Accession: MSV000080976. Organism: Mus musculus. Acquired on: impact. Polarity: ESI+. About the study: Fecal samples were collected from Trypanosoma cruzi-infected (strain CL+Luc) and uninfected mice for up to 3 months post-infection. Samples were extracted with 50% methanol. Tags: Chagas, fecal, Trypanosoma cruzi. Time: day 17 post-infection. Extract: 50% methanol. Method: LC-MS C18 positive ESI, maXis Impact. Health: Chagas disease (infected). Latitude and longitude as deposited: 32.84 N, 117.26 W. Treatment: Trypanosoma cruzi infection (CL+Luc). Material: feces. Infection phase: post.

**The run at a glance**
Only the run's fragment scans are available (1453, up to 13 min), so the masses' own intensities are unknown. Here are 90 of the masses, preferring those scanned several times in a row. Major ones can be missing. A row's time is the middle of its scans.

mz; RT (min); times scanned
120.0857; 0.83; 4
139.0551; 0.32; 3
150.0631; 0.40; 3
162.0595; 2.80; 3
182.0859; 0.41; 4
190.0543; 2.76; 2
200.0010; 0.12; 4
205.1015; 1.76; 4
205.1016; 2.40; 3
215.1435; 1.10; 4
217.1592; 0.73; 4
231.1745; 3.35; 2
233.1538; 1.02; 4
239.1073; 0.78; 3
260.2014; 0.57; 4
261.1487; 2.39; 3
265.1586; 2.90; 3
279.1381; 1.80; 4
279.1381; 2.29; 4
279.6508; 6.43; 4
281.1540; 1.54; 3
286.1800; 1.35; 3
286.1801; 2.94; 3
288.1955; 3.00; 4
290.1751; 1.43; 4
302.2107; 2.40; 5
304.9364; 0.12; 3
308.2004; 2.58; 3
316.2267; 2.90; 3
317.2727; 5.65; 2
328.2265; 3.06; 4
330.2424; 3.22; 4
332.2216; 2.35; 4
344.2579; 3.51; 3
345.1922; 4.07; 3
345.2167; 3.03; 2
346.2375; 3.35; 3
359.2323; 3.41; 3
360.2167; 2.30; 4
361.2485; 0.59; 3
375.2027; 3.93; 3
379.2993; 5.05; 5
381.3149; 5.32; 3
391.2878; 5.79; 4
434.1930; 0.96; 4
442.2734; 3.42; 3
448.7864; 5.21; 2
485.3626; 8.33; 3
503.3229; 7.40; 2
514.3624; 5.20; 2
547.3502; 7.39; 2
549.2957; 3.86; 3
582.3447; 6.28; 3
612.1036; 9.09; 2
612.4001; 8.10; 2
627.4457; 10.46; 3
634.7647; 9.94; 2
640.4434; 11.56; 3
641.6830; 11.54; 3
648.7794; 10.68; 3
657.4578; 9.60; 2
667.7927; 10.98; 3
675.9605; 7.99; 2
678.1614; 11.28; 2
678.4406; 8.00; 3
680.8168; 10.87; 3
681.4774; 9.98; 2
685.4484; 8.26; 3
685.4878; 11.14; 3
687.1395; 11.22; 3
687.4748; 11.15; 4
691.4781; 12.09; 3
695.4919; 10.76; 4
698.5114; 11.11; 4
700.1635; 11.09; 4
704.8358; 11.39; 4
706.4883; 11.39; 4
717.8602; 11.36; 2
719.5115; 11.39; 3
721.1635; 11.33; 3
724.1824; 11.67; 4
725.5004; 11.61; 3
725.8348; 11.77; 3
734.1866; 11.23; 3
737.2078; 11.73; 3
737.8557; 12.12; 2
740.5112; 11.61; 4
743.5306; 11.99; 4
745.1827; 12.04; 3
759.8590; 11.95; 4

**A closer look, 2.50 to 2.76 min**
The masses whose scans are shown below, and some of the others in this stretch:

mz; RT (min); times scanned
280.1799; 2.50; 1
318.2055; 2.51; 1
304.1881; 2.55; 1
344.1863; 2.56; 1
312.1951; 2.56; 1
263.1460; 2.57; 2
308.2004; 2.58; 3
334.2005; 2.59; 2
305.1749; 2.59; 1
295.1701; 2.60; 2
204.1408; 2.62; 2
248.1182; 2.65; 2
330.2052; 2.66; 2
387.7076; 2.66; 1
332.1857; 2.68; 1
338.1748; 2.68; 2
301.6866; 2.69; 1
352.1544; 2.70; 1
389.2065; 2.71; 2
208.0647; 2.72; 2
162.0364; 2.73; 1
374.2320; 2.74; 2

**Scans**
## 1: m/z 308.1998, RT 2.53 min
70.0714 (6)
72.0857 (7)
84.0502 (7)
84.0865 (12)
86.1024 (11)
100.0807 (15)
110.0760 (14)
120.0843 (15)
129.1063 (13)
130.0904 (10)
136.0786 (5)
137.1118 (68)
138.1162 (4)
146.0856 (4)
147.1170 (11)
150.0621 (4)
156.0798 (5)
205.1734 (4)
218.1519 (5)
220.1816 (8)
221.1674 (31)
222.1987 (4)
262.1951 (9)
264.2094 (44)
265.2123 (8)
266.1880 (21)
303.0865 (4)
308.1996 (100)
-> Tentative composition C16H26N3O3+. This scan alone may not settle the call.

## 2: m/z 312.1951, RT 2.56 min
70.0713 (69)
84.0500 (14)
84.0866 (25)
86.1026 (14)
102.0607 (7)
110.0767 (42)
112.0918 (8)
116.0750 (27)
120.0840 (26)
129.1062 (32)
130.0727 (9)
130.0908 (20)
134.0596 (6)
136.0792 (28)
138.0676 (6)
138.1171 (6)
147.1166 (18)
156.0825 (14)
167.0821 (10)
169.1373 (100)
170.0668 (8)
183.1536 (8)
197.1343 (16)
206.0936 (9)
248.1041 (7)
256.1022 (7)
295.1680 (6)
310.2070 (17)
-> No annotation.

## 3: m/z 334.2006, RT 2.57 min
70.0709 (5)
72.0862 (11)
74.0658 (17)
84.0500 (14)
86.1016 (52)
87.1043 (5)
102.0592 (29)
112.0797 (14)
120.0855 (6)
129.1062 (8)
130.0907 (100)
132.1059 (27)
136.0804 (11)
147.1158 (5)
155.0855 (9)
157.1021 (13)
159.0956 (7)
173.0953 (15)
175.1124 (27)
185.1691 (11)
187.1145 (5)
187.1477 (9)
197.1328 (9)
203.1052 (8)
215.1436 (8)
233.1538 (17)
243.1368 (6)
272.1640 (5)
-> Tentative composition C14H28N3O6+. This ion alone may not settle the call. Much of the strong signal is not assigned to this ion.

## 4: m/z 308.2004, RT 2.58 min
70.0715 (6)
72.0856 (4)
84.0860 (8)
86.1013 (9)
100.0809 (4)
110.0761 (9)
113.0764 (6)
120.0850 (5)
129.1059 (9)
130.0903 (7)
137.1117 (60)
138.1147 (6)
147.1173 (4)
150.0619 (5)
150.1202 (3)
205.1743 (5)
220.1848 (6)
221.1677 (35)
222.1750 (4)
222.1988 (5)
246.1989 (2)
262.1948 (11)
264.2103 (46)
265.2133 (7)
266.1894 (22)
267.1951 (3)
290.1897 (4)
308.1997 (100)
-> Tentative composition C16H26N3O3+. This scan alone may not settle the call.

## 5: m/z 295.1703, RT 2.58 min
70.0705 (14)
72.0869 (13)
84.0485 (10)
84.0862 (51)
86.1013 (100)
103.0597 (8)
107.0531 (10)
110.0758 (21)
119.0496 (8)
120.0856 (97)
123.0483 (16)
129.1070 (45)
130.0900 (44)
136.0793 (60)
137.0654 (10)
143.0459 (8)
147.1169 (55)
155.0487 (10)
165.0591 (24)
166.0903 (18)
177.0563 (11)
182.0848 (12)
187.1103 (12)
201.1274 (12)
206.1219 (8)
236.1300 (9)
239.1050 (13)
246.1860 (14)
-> Tentative composition C15H23N2O4+. This scan alone may not settle the call. Much of the strong signal is not assigned to this ion.

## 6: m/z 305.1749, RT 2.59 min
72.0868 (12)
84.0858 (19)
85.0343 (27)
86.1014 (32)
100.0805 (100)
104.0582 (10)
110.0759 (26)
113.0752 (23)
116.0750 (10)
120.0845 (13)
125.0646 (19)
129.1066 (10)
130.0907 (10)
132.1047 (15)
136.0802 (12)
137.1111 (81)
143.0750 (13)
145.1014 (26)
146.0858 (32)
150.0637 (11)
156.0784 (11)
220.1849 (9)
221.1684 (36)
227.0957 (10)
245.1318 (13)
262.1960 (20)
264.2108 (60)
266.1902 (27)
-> Tentative composition C13H25N2O6+. This scan alone may not settle the call. Much of the strong signal is not assigned to this ion.

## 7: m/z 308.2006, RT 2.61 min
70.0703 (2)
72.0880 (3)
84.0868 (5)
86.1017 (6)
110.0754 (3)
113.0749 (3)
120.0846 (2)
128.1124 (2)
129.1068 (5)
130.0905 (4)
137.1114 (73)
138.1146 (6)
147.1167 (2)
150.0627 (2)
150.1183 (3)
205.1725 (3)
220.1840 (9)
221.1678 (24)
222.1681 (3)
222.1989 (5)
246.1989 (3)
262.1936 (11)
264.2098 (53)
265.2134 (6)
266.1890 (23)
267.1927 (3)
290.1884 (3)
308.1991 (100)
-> Ion C16H26N3O3+, likely [M+H]+ of C16H25N3O3; structure open. This scan alone may not settle the call. (p = 0.78).
Assigned peaks: m/z 308.1991 precursor | m/z 290.1884 C16H24N3O2+ (loss of H2O) | m/z 266.1890 C14H24N3O2+ (loss of C2H2O) | m/z 264.2098 C15H26N3O+ (loss of CO2) | m/z 262.1936 C15H24N3O+ (loss of CH2O2) | m/z 222.1989 C13H24N3+ (loss of C3H2O3) | m/z 221.1678 C13H21N2O+ (loss of C3H5NO2) | m/z 205.1725 C13H21N2+ (loss of C3H5NO3)

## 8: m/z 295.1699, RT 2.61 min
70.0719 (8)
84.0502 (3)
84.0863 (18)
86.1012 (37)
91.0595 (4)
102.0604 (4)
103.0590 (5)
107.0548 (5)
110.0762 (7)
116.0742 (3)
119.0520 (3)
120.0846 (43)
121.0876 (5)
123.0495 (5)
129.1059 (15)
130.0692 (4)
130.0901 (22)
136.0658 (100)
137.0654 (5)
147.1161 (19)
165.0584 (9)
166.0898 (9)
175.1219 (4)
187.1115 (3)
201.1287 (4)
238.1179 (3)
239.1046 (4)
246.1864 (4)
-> Tentative composition C15H23N2O4+. This scan alone may not settle the call. Much of the strong signal is not assigned to this ion.

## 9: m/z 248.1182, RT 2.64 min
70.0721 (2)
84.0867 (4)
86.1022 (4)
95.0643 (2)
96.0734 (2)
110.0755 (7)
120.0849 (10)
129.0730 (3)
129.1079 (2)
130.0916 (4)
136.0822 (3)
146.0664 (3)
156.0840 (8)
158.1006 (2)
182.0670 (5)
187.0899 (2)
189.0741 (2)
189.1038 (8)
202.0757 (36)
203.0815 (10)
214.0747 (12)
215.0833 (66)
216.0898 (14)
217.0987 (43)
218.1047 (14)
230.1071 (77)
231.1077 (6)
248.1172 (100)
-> Mass differences fit H2O to 230.1071, C2H6O to 202.0757.

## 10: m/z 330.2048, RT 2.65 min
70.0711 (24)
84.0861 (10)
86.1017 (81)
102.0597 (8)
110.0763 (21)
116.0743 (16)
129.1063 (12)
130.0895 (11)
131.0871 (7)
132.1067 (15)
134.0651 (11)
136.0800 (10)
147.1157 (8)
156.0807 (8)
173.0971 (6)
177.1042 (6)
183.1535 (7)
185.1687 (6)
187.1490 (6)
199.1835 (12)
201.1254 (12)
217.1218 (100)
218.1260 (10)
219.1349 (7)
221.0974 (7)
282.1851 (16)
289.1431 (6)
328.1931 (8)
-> Ion C15H28N3O5+, likely [M+H]+ of C15H27N3O5; structure open. Much of the strong signal is not assigned to this ion.

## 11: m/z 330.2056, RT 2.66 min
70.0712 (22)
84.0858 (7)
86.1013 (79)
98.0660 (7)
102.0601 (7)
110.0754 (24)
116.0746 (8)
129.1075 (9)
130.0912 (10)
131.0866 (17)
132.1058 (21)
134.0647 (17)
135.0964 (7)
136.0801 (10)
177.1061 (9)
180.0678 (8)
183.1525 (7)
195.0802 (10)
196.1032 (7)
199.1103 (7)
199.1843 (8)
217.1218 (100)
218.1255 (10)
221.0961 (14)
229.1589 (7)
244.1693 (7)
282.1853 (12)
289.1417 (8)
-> Tentative composition C15H28N3O5+. Much of the strong signal is not assigned to this ion.

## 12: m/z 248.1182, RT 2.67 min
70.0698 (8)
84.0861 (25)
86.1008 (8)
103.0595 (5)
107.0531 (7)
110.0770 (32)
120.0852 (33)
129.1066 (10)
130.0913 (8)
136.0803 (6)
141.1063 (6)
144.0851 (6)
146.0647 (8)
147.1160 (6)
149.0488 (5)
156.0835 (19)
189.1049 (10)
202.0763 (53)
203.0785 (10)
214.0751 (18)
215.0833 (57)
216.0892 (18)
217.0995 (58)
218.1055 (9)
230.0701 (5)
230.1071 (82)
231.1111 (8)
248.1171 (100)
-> Mass differences fit H2O to 230.1071, C2H6O to 202.0763.

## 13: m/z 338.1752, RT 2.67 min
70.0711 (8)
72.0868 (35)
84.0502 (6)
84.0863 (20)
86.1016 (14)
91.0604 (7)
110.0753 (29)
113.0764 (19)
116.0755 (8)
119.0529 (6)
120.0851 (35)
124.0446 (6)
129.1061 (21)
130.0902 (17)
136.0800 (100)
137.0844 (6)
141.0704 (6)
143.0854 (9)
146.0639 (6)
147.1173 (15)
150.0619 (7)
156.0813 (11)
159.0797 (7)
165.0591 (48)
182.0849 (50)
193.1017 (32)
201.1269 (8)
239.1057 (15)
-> Tentative composition C16H24N3O5+. Much of the strong signal is not assigned to this ion.

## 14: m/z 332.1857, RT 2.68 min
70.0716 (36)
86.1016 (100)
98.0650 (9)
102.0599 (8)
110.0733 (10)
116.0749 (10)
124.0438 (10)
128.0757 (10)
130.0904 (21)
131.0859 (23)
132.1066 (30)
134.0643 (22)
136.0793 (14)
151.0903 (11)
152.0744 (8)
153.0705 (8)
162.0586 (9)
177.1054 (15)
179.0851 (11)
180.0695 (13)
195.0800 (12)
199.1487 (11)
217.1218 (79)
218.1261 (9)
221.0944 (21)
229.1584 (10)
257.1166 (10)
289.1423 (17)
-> Tentative composition C19H26NO4+. This scan alone may not settle the call. Much of the strong signal is not assigned to this ion.

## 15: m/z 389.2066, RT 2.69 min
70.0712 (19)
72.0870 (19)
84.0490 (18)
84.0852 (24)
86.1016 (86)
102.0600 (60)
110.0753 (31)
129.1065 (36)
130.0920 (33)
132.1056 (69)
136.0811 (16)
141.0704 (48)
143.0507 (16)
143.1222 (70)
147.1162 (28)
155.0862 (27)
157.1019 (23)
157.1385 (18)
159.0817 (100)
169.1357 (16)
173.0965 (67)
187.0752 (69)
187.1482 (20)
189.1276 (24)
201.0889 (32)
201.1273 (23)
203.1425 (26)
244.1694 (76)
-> Ion C16H29N4O7+, likely [M+H]+ of C16H28N4O7; structure open. This scan alone may not settle the call. (p = 0.85).
Assigned peaks: m/z 201.0889 C8H13N2O4+ (loss of C8H16N2O3) | m/z 189.1276 C13H17O+ | m/z 187.1482 C14H19+ | m/z 173.0965 C12H13O+ | m/z 169.1357 C9H17N2O+ | m/z 159.0817 C11H11O+ | m/z 157.1019 C12H13+ | m/z 155.0862 C12H11+ | m/z 147.1162 C11H15+ | m/z 143.0507 C10H7O+ | m/z 141.0704 C11H9+
Ranked candidates for C16H28N4O7 [M+H]+: Gln-Glu-Ile, CCC(C)C(NC(=O)C(CCC(=O)O)NC(=O)C(N)CCC(N)=O)C(=O)O: 0.05 | Gln-Glu-Leu, CC(C)CC(NC(=O)C(CCC(=O)O)NC(=O)C(N)CCC(N)=O)C(=O)O: 0.04 | Glu-Gln-Leu, CC(C)CC(NC(=O)C(CCC(N)=O)NC(=O)C(N)CCC(=O)O)C(=O)O: 0.03 | something else: 0.88

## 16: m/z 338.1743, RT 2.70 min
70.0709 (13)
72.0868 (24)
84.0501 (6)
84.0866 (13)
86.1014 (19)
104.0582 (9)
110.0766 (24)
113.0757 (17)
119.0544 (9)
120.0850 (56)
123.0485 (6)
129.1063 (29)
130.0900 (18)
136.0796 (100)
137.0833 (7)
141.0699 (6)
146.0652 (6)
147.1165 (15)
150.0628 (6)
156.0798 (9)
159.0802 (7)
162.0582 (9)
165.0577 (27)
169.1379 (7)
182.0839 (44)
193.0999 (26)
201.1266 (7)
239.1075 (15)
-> Ion C16H24N3O5+, likely [M+H]+ of C16H23N3O5; structure open. Much of the strong signal is not assigned to this ion.

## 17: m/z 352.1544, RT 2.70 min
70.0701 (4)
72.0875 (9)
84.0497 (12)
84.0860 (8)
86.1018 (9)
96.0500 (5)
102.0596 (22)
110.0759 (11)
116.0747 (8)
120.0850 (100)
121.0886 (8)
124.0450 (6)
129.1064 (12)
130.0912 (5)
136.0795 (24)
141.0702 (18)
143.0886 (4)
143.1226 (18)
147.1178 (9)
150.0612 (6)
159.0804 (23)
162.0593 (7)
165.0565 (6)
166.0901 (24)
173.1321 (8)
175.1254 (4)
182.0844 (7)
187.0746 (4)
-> Ion C16H22N3O6+, likely [M+H]+ of C16H21N3O6; structure open. Much of the strong signal is not assigned to this ion.

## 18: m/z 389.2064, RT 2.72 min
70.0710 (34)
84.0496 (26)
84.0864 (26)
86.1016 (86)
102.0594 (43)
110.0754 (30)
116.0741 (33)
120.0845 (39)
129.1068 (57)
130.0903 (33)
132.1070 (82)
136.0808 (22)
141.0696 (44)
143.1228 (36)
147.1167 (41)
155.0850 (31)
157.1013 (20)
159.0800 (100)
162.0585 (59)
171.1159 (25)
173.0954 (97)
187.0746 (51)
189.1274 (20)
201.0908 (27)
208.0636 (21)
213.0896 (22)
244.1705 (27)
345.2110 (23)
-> Ion C16H29N4O7+, likely [M+H]+ of C16H28N4O7; structure open. This scan alone may not settle the call. (p = 0.87).
Assigned peaks: m/z 213.0896 C9H13N2O4+ (loss of C7H16N2O3) | m/z 189.1274 C13H17O+ | m/z 157.1013 C12H13+ | m/z 155.0850 C12H11+ | m/z 147.1167 C11H15+ | m/z 141.0696 C11H9+
Ranked candidates for C16H28N4O7 [M+H]+: Gln-Glu-Ile, CCC(C)C(NC(=O)C(CCC(=O)O)NC(=O)C(N)CCC(N)=O)C(=O)O: 0.05 | Gln-Glu-Leu, CC(C)CC(NC(=O)C(CCC(=O)O)NC(=O)C(N)CCC(N)=O)C(=O)O: 0.04 | Glu-Gln-Leu, CC(C)CC(NC(=O)C(CCC(N)=O)NC(=O)C(N)CCC(=O)O)C(=O)O: 0.03 | something else: 0.88

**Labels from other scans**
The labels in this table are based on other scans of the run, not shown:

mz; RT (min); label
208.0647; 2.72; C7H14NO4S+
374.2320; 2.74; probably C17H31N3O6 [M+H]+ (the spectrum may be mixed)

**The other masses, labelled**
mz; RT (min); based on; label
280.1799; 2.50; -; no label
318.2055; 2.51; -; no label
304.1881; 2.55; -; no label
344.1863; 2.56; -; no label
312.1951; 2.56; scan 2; no label
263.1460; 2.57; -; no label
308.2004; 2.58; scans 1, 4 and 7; probably C16H25N3O3 [M+H]+
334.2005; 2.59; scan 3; tentatively C14H28N3O6+ (the spectrum may be mixed)
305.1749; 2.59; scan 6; tentatively C13H25N2O6+ (the spectrum may be mixed)
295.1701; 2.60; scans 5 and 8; tentatively C15H23N2O4+ (the spectrum may be mixed)
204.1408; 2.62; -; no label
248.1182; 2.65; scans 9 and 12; no label
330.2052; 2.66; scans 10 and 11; probably C15H27N3O5 [M+H]+ (the spectrum may be mixed)
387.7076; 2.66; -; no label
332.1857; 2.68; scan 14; tentatively C19H26NO4+ (the spectrum may be mixed)
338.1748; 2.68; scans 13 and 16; probably C16H23N3O5 [M+H]+ (the spectrum may be mixed)
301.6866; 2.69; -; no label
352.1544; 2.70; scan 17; probably C16H21N3O6 [M+H]+ (the spectrum may be mixed)
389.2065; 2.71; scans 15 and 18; probably C16H28N4O7 [M+H]+
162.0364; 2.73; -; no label